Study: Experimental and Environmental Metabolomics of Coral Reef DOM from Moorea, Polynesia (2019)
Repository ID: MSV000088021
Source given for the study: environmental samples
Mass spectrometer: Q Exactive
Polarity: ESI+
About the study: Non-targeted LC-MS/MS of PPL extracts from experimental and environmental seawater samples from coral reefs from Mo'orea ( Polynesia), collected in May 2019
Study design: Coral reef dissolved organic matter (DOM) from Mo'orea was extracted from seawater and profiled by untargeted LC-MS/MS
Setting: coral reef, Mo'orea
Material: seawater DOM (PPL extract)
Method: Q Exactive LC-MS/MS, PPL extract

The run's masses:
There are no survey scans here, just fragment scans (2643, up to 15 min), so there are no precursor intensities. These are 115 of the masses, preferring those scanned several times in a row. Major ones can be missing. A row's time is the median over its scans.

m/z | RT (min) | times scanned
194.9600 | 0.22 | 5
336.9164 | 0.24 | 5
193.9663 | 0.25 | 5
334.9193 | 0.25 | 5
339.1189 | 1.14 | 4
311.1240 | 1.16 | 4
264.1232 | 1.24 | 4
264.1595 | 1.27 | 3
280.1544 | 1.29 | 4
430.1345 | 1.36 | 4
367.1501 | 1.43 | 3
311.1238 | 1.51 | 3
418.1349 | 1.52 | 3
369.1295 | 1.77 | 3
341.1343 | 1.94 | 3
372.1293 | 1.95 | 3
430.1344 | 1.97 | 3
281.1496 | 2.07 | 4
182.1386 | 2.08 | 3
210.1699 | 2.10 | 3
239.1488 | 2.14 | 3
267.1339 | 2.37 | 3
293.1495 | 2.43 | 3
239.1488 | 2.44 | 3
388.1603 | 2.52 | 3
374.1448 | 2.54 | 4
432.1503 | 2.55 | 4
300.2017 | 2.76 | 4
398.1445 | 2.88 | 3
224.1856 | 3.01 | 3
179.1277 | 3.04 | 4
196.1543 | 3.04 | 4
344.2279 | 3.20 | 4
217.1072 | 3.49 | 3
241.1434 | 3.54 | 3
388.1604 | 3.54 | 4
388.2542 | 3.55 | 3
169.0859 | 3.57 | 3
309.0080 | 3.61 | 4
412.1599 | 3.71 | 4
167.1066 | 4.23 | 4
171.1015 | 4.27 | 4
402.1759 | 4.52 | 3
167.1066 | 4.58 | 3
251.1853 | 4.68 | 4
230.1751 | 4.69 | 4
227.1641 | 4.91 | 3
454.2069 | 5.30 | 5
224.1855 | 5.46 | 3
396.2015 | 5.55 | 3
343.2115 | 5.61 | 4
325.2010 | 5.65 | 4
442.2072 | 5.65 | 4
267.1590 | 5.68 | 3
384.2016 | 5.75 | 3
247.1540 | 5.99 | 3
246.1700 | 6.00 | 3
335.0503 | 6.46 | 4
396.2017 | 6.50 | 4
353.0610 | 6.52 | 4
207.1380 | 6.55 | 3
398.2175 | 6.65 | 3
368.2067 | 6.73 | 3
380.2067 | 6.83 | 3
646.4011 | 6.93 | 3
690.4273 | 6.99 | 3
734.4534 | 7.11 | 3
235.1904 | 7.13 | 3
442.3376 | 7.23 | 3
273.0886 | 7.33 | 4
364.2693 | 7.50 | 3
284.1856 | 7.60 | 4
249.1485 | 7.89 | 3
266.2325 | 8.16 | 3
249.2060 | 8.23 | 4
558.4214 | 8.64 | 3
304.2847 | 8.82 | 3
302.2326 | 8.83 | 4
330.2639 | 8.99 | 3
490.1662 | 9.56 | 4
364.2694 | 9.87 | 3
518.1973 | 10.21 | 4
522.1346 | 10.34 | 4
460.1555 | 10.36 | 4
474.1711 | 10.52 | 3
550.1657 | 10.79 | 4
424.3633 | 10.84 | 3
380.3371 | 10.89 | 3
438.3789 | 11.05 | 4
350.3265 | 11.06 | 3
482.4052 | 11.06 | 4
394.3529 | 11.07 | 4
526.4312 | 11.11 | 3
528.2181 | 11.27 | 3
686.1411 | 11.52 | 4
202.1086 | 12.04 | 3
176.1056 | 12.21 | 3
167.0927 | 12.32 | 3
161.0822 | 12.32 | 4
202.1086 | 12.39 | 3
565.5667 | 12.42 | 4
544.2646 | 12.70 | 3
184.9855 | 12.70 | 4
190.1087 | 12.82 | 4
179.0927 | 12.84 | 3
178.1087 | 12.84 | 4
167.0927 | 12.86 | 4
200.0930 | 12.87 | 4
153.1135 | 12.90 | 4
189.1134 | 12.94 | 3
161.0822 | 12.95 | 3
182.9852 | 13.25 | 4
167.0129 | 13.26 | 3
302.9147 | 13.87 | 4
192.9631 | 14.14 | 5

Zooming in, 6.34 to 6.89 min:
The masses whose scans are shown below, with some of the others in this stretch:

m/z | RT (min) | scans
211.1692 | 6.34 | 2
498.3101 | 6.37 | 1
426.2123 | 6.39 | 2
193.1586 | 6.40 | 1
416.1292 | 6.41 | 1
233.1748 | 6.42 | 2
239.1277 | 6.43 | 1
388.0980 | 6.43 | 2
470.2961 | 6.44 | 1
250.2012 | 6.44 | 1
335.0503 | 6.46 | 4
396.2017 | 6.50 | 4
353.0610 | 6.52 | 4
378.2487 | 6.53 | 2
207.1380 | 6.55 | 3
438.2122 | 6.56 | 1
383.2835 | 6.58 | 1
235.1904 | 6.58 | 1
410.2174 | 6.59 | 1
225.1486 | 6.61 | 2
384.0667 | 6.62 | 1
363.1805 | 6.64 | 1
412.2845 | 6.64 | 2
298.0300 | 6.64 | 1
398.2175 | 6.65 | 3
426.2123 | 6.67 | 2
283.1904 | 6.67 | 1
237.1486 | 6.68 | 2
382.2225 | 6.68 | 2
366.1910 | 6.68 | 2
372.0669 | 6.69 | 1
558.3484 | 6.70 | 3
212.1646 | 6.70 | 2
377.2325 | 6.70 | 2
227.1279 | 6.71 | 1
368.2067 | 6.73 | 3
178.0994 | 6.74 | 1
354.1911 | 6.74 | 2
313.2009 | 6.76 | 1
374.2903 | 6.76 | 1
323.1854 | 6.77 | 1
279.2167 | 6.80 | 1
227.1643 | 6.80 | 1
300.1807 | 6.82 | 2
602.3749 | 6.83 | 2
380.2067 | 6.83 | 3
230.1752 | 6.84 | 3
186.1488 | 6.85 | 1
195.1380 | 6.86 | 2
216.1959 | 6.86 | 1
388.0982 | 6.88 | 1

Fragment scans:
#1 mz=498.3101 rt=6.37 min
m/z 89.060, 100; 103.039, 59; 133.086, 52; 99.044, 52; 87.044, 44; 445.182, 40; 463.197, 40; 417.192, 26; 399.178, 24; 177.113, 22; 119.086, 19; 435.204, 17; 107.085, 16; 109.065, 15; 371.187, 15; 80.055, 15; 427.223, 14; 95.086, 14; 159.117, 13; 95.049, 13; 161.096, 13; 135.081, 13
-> Small ions: 159.117 C12H15+, 135.081 C9H11O+, 133.086 C6H13O3+, 119.086 C9H11+, 109.065 C7H9O+, 107.085 C8H11+, 103.039 C4H7O3+, 99.044 C5H7O2+, 95.086 C7H11+, 95.049 C6H7O+, 89.060 C4H9O2+, 87.044 C4H7O2+. Often a marker: 133.086 (polyethylene glycol unit), 89.060 (polyethylene glycol unit); isomers are possible.

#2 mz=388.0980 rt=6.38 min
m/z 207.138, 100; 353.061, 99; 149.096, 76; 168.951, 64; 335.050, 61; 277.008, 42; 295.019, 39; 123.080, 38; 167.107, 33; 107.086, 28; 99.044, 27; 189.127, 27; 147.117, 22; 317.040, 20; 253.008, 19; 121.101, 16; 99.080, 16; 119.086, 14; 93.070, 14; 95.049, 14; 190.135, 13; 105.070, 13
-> Tentative formulas, best first: C10H24NNaO11P+ 0.17. Mass differences fit H2O + NH3 to 353.061. Small ions: 167.107 C10H15O2+, 149.096 C10H13O+, 147.117 C11H15+, 123.080 C8H11O+, 121.101 C9H13+, 119.086 C9H11+, 107.086 C8H11+, 105.070 C8H9+, 99.080 C6H11O+, 99.044 C5H7O2+, 95.049 C6H7O+, 93.070 C7H9+.

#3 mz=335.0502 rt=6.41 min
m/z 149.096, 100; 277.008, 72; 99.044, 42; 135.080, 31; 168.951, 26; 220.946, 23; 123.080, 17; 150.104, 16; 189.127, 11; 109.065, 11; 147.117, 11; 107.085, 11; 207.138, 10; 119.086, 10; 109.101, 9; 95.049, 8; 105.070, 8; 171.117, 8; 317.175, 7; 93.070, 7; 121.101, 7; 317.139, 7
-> Tentative formulas, best first: C17H16ClO3S+ 0.19. Small ions: 123.080 C8H11O+, 121.101 C9H13+, 119.086 C9H11+, 109.101 C8H13+, 109.065 C7H9O+, 107.085 C8H11+, 105.070 C8H9+, 99.044 C5H7O2+, 95.049 C6H7O+, 93.070 C7H9+.

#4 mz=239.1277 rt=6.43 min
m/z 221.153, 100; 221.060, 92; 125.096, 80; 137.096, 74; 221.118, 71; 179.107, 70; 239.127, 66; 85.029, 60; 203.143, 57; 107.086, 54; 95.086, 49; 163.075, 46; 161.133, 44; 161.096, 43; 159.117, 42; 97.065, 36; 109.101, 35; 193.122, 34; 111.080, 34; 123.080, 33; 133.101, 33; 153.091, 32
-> Likely formula C13H18O4 ([M+H]+, ion C13H19O4+).
Peak assignments: 85.029 C4H5O2+ | 95.086 C7H11+ | 97.065 C6H9O+ | 107.086 C8H11+ | 109.101 C8H13+ | 111.080 C7H11O+ | 123.080 C8H11O+ | 125.096 C8H13O+ | 133.101 C10H13+ | 137.096 C9H13O+ | 153.091 C9H13O2+ (C4H6O2 lost) | 159.117 C12H15+ (CH4O4 lost) | 161.096 C11H13O+ (C2H6O3 lost) | 161.133 C12H17+ (CH2O4 lost) | 163.075 C10H11O2+ (C3H8O2 lost) | 179.107 C11H15O2+ (C2H4O2 lost) | 193.122 C12H17O2+ (CH2O2 lost) | 221.118 C13H17O3+ (H2O lost) | 239.127 C13H19O4+ precursor

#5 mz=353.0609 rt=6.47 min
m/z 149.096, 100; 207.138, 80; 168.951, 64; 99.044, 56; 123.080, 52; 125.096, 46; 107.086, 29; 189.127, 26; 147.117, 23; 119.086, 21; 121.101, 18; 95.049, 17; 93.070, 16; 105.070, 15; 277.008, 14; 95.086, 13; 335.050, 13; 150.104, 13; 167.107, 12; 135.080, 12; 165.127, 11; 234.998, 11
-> Mass differences fit H2O to 335.050. Small ions: 149.096 C10H13O+, 147.117 C11H15+, 135.080 C9H11O+, 125.096 C8H13O+, 123.080 C8H11O+, 121.101 C9H13+, 119.086 C9H11+, 107.086 C8H11+, 105.070 C8H9+, 99.044 C5H7O2+, 95.086 C7H11+, 95.049 C6H7O+, 93.070 C7H9+.

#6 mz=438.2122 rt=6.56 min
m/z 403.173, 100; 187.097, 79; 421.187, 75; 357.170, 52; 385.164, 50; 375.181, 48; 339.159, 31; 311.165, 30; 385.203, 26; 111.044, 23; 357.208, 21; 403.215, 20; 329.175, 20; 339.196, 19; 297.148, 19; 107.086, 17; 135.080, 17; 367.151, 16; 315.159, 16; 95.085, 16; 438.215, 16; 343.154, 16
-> Likely formula C22H28O8 ([M+NH4]+, ion C22H32NO8+).
Peak assignments: 95.085 C7H11+ | 107.086 C8H11+ | 111.044 C6H7O2+ | 135.080 C9H11O+ | 187.097 C9H15O4+ | 297.148 C19H21O3+ | 311.165 C20H23O3+ | 315.159 C19H23O4+ | 329.175 C20H25O4+ | 339.159 C21H23O4+ | 343.154 C20H23O5+ | 357.170 C21H25O5+ | 375.181 C21H27O6+ (CH5NO2 lost) | 385.164 C22H25O6+ (2 H2O + NH3 lost) | 421.187 C22H29O8+ (NH3 lost) | 438.215 C22H32NO8+ precursor

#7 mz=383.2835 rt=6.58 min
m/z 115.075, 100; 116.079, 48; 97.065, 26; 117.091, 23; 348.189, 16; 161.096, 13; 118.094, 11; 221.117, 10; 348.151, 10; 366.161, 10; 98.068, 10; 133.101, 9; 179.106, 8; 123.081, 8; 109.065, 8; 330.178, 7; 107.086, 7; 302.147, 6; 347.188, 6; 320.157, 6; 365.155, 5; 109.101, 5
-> Likely formula C18H36O7 ([M+NH4]+, ion C18H40NO7+). The selected precursor is its M+1 isotope peak.

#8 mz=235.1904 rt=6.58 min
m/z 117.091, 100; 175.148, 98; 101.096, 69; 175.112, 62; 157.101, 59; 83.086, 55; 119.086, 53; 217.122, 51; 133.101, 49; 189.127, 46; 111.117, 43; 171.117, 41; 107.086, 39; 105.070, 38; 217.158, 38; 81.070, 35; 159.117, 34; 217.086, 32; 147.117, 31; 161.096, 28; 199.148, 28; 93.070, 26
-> Likely formula C12H26O4 ([M+H]+, ion C12H27O4+).

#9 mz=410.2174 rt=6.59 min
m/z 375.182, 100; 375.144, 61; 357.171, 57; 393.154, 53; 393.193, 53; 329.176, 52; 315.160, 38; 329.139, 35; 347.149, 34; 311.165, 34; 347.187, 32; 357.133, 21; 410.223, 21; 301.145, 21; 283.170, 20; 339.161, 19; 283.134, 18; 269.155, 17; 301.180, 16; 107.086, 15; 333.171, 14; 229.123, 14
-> Likely formula C21H28O7 ([M+NH4]+, ion C21H32NO7+).

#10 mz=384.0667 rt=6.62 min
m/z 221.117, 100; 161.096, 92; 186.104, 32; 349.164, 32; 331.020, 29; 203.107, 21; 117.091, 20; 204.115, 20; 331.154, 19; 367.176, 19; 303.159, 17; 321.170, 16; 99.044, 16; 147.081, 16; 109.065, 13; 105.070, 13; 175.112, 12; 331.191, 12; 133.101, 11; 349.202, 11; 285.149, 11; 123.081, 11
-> Tentative formulas, best first: C10H20NNaO11P+ 0.10. Small ions: 133.101 C10H13+, 123.081 C8H11O+, 117.091 C6H13O2+, 109.065 C7H9O+, 105.070 C8H9+, 99.044 C5H7O2+.

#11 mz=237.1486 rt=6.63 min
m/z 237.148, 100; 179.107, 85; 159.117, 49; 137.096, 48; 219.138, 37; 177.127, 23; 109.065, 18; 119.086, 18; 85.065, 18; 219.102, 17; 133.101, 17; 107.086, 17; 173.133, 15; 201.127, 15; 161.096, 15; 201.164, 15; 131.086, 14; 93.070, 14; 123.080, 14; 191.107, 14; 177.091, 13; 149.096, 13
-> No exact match. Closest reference: Dihydroartemisinin, CC1CCC2C(C)C(O)OC3OC4(C)CCC1C32OO4 ([M+H-2H2O]+ 249.1485), shifted by -12.0000 (-C). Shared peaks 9, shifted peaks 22. Ion formula C14H21O3+. The scaffold is a hypothesis.
Peak assignments: 85.065 C5H9O+ | 93.070 C7H9+ | 107.086 C8H11+ | 109.065 C7H9O+ | 119.086 C9H11+ | 123.080 C8H11O+ | 131.086 C10H11+ | 133.101 C10H13+ | 137.096 C9H13O+ | 149.096 C10H13O+ (C4H8O2 lost) | 159.117 C12H15+ (C2H6O3 lost) | 161.096 C11H13O+ (C3H8O2 lost) | 173.133 C13H17+ (CH2O2 + H2O lost) | 177.127 C12H17O+ (C2H4O2 lost) | 179.107 C11H15O2+ (C3H6O lost) | 191.107 C12H15O2+ (C2H6O lost) | 201.127 C14H17O+ (2 H2O lost) | 219.138 C14H19O2+ (H2O lost) | 237.148 C14H21O3+ precursor

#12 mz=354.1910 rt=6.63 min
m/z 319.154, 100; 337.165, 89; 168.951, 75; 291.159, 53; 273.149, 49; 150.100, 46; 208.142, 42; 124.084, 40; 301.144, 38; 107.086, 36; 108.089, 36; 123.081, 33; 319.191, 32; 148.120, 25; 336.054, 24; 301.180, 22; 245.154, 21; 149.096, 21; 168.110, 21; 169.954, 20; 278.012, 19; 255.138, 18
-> Likely formula C18H24O6 ([M+NH4]+, ion C18H28NO6+).
Candidates for C18H24O6 [M+NH4]+, with the chance of each: Dihydrotetrodecamycin, CC1OC(=O)C2=C1OC1C(O)C3(O)CCCCC3C(C)(C2=O)C1C: 0.16 | something else: 0.84
Peak assignments: 107.086 C8H11+ | 123.081 C8H11O+ | 149.096 C10H13O+ | 245.154 C16H21O2+ | 255.138 C17H19O2+ | 273.149 C17H21O3+ | 291.159 C17H23O4+ (CH5NO2 lost) | 301.144 C18H21O4+ (2 H2O + NH3 lost) | 319.154 C18H23O5+ (H2O + NH3 lost) | 337.165 C18H25O6+ (NH3 lost)

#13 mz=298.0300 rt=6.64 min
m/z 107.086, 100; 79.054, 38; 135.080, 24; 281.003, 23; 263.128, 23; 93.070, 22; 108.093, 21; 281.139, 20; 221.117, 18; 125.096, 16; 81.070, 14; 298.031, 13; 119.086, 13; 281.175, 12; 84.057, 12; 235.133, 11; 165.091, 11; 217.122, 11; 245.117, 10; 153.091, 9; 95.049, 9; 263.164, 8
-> Tentative formulas, best first: C13H13ClNO3S+ 0.41. Mass differences fit NH3 to 281.003. Small ions: 95.049 C6H7O+, 93.070 C7H9+, 81.070 C6H9+, 79.054 C6H7+.

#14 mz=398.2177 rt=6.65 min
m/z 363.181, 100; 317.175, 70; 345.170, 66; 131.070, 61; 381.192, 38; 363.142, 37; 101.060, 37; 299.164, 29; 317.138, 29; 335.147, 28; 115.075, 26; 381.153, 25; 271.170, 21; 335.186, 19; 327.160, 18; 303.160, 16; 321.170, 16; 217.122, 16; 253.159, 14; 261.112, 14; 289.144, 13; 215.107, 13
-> Likely formula C20H28O7 ([M+NH4]+, ion C20H32NO7+).
Peak assignments: 101.060 C5H9O2+ | 115.075 C6H11O2+ | 131.070 C6H11O3+ | 215.107 C14H15O2+ | 217.122 C14H17O2+ | 253.159 C18H21O+ | 271.170 C18H23O2+ | 289.144 C17H21O4+ | 299.164 C19H23O3+ | 303.160 C18H23O4+ | 317.138 C18H21O5+ | 317.175 C19H25O4+ | 321.170 C18H25O5+ (C2H7NO2 lost) | 327.160 C20H23O4+ | 335.186 C19H27O5+ (CH5NO2 lost) | 345.170 C20H25O5+ (2 H2O + NH3 lost) | 363.181 C20H27O6+ (H2O + NH3 lost) | 381.192 C20H29O7+ (NH3 lost)

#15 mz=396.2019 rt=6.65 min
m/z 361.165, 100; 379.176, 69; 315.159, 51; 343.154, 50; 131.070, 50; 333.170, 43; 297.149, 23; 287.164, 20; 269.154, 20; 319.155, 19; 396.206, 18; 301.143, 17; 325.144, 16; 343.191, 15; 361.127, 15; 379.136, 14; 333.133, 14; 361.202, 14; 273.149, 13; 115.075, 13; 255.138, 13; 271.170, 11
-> Likely formula C20H26O7 ([M+NH4]+, ion C20H30NO7+).
Peak assignments: 115.075 C6H11O2+ | 131.070 C6H11O3+ | 255.138 C17H19O2+ | 269.154 C18H21O2+ | 271.170 C18H23O2+ | 273.149 C17H21O3+ | 287.164 C18H23O3+ | 297.149 C19H21O3+ | 301.143 C18H21O4+ | 315.159 C19H23O4+ | 319.155 C18H23O5+ (C2H7NO2 lost) | 325.144 C20H21O4+ | 333.133 C18H21O6+ | 333.170 C19H25O5+ (CH5NO2 lost) | 343.154 C20H23O5+ (2 H2O + NH3 lost) | 361.165 C20H25O6+ (H2O + NH3 lost) | 379.176 C20H27O7+ (NH3 lost) | 396.206 C20H30NO7+ precursor

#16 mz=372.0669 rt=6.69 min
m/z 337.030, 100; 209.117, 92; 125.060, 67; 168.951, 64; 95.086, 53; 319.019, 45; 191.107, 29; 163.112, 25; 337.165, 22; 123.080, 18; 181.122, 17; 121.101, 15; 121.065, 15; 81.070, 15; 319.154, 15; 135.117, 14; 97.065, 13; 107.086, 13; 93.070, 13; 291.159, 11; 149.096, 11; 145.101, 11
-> Tentative formulas, best first: C16H19ClNO5S+ 0.14; C15H19NO6PS+ 0.09. Mass differences fit H2O + NH3 to 337.030. Small ions: 163.112 C11H15O+, 149.096 C10H13O+, 145.101 C11H13+, 135.117 C10H15+, 125.060 C7H9O2+, 123.080 C8H11O+, 121.101 C9H13+, 121.065 C8H9O+, 107.086 C8H11+, 97.065 C6H9O+, 95.086 C7H11+, 93.070 C7H9+, 81.070 C6H9+.

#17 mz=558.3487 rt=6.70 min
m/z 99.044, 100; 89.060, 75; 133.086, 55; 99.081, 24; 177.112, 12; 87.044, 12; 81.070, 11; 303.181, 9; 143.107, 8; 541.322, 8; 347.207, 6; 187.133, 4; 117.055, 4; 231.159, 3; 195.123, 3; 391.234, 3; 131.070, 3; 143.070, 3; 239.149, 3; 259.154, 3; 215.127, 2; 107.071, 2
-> Likely formula C25H48O12 ([M+NH4]+, ion C25H52NO12+).
Peak assignments: 81.070 C6H9+ | 87.044 C4H7O2+ | 89.060 C4H9O2+ | 99.044 C5H7O2+ | 99.081 C6H11O+ | 117.055 C5H9O3+ | 133.086 C6H13O3+ | 143.107 C8H15O2+ | 177.112 C8H17O4+ | 187.133 C10H19O3+ | 303.181 C15H27O6+ | 541.322 C25H49O12+ (NH3 lost)

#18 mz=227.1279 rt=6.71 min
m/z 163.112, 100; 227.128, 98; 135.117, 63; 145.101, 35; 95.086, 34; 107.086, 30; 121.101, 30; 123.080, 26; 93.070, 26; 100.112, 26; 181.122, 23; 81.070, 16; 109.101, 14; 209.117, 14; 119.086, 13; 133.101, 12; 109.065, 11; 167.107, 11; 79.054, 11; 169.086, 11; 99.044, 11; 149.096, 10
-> Likely formula C12H18O4 ([M+H]+, ion C12H19O4+).
Peak assignments: 79.054 C6H7+ | 81.070 C6H9+ | 93.070 C7H9+ | 95.086 C7H11+ | 99.044 C5H7O2+ | 107.086 C8H11+ | 109.065 C7H9O+ | 109.101 C8H13+ | 119.086 C9H11+ | 121.101 C9H13+ | 123.080 C8H11O+ | 133.101 C10H13+ (C2H6O4 lost) | 135.117 C10H15+ (C2H4O4 lost) | 145.101 C11H13+ | 149.096 C10H13O+ (C2H6O3 lost) | 163.112 C11H15O+ (CH2O2 + H2O lost) | 167.107 C10H15O2+ (C2H4O2 lost) | 169.086 C9H13O3+ (C3H6O lost) | 181.122 C11H17O2+ (CH2O2 lost) | 209.117 C12H17O3+ (H2O lost) | 227.128 C12H19O4+ precursor

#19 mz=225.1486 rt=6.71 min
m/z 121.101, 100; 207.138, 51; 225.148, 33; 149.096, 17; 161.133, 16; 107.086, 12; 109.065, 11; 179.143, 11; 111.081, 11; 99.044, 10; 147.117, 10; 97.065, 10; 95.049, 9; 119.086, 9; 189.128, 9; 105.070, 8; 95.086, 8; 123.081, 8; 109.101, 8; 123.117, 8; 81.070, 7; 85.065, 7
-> Likely formula C13H20O3 ([M+H]+, ion C13H21O3+).
Peak assignments: 81.070 C6H9+ | 85.065 C5H9O+ | 95.049 C6H7O+ | 95.086 C7H11+ | 97.065 C6H9O+ | 99.044 C5H7O2+ | 105.070 C8H9+ | 107.086 C8H11+ | 109.065 C7H9O+ | 109.101 C8H13+ | 111.081 C7H11O+ | 119.086 C9H11+ | 121.101 C9H13+ | 123.081 C8H11O+ | 123.117 C9H15+ | 147.117 C11H15+ (C2H6O3 lost) | 149.096 C10H13O+ (C3H8O2 lost) | 161.133 C12H17+ (CH2O2 + H2O lost) | 179.143 C12H19O+ (CH2O2 lost) | 189.128 C13H17O+ (2 H2O lost) | 207.138 C13H19O2+ (H2O lost) | 225.148 C13H21O3+ precursor

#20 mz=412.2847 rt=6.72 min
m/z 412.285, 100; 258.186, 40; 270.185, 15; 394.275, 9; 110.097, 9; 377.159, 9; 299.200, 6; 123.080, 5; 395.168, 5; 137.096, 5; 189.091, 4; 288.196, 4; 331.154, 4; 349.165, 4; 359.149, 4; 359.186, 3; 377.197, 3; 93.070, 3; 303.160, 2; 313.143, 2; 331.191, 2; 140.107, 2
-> The ion is C26H38NO3+.
Peak assignments: 93.070 C7H9+ | 110.097 C7H12N+ | 123.080 C8H11O+ | 137.096 C9H13O+ | 140.107 C8H14NO+ | 189.091 C12H13O2+ | 258.186 C17H24NO+ | 270.185 C18H24NO+ | 288.196 C18H26NO2+ | 299.200 C20H27O2+ | 394.275 C26H36NO2+ (H2O lost) | 412.285 C26H38NO3+ precursor

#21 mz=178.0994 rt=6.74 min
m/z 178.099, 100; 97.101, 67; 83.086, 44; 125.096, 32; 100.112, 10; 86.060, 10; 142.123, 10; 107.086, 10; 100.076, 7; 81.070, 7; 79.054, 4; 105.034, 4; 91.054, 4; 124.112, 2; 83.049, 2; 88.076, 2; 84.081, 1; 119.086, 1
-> Tentatively 8-chlorooctanamide, NC(=O)CCCCCCCCl (C8H16ClNO, [M+H]+). Likely class: Fatty Acyls.
Candidates for C8H16ClNO [M+H]+, with the chance of each: 8-chlorooctanamide, NC(=O)CCCCCCCCl: 0.64 | something else: 0.36
Peak assignments: 79.054 C6H7+ | 81.070 C6H9+ | 83.086 C6H11+ (C2H6ClNO lost) | 86.060 C4H8NO+ (C4H9Cl lost) | 97.101 C7H13+ (CH4ClNO lost) | 100.076 C5H10NO+ (C3H7Cl lost) | 100.112 C6H14N+ (C2H3ClO lost) | 142.123 C8H16NO+ (HCl lost) | 178.099 C8H17ClNO+ precursor

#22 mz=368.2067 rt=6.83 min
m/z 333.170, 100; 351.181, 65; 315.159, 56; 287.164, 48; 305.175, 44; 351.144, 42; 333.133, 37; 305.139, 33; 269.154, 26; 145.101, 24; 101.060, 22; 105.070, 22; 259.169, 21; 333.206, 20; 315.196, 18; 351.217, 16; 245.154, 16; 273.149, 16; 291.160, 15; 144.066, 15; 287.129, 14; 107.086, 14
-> Likely formula C19H26O6 ([M+NH4]+, ion C19H30NO6+).
Peak assignments: 101.060 C5H9O2+ | 105.070 C8H9+ | 107.086 C8H11+ | 145.101 C11H13+ | 245.154 C16H21O2+ | 259.169 C17H23O2+ | 269.154 C18H21O2+ | 273.149 C17H21O3+ | 287.129 C17H19O4+ | 287.164 C18H23O3+ | 291.160 C17H23O4+ (C2H7NO2 lost) | 305.139 C17H21O5+ | 305.175 C18H25O4+ (CH5NO2 lost) | 315.159 C19H23O4+ (2 H2O + NH3 lost) | 333.170 C19H25O5+ (H2O + NH3 lost) | 351.181 C19H27O6+ (NH3 lost)

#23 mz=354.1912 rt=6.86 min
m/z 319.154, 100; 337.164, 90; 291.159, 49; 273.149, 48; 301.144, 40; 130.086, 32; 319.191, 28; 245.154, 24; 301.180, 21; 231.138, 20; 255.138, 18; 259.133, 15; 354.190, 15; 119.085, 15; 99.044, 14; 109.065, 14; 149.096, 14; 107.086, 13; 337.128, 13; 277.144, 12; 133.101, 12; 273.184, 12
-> The ion is C18H28NO6+.
Peak assignments: 99.044 C5H7O2+ | 107.086 C8H11+ | 109.065 C7H9O+ | 119.085 C9H11+ | 133.101 C10H13+ | 149.096 C10H13O+ | 231.138 C15H19O2+ | 245.154 C16H21O2+ | 255.138 C17H19O2+ | 259.133 C16H19O3+ | 273.149 C17H21O3+ | 277.144 C16H21O4+ (C2H7NO2 lost) | 291.159 C17H23O4+ (CH5NO2 lost) | 301.144 C18H21O4+ (2 H2O + NH3 lost) | 319.154 C18H23O5+ (H2O + NH3 lost) | 337.164 C18H25O6+ (NH3 lost) | 354.190 C18H28NO6+ precursor

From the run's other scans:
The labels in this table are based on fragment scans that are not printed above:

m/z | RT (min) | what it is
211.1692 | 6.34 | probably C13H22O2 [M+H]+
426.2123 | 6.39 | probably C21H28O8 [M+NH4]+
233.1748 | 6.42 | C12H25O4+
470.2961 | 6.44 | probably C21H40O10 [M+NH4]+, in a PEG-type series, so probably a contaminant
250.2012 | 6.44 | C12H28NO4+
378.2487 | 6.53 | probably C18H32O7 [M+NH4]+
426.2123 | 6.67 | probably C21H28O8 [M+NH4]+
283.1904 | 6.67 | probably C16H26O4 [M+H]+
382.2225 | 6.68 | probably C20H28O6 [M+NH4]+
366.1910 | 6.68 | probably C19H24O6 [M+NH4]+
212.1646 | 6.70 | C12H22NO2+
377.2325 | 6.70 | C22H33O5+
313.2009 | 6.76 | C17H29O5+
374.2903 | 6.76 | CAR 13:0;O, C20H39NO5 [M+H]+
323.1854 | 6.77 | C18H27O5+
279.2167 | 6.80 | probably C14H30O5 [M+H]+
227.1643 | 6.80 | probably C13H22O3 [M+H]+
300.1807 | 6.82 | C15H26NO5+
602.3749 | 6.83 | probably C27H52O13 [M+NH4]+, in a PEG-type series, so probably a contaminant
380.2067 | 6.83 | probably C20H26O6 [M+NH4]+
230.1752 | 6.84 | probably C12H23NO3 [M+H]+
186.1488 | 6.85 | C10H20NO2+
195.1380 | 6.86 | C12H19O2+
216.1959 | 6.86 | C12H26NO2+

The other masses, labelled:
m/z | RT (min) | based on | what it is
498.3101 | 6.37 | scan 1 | unlabelled
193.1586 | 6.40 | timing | probably [M+H-H2O]+ of the molecule that gives 211.1692 (C13H22O2)
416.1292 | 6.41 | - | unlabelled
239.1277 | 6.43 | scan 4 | probably C13H18O4 [M+H]+
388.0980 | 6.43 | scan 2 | unlabelled
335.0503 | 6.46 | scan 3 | unlabelled
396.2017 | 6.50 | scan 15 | probably C20H26O7 [M+NH4]+
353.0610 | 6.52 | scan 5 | unlabelled
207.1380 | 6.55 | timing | probably [M+H-H2O]+ of the molecule that gives 225.1486 (C13H20O3)
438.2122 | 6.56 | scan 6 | probably C22H28O8 [M+NH4]+
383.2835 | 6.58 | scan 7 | perhaps an isotope peak of C18H40NO7+
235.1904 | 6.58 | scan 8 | probably C12H26O4 [M+H]+
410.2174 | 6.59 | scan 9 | probably C21H28O7 [M+NH4]+
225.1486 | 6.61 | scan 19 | probably C13H20O3 [M+H]+
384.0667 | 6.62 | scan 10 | unlabelled
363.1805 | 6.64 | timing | probably [M+H-H2O]+ of the molecule that gives 398.2175 (C20H28O7)
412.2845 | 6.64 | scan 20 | C26H38NO3+
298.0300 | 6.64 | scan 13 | unlabelled
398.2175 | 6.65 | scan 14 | probably C20H28O7 [M+NH4]+
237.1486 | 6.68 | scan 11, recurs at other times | C14H21O3+ (perhaps background, or a peak's tail)
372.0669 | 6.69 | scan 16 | unlabelled
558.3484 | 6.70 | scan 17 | probably C25H48O12 [M+NH4]+, in a PEG-type series, so probably a contaminant
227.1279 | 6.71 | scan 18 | probably C12H18O4 [M+H]+
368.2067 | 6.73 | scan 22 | probably C19H26O6 [M+NH4]+
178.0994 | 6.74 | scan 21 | tentatively 8-chlorooctanamide, C8H16ClNO [M+H]+
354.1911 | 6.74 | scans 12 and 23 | probably C18H24O6 [M+NH4]+
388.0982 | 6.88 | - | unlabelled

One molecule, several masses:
- At 6.34 min, 2 masses probably come from one molecule, C13H22O2: 211.1692 [M+H]+ and 193.1586 [M+H-H2O]+.
- At 6.61 min, 2 masses probably come from one molecule, C13H20O3: 225.1486 [M+H]+ and 207.1380 [M+H-H2O]+.
- At 6.65 min, 2 masses probably come from one molecule, C20H28O7: 398.2175 [M+NH4]+ and 363.1805 [M+H-H2O]+.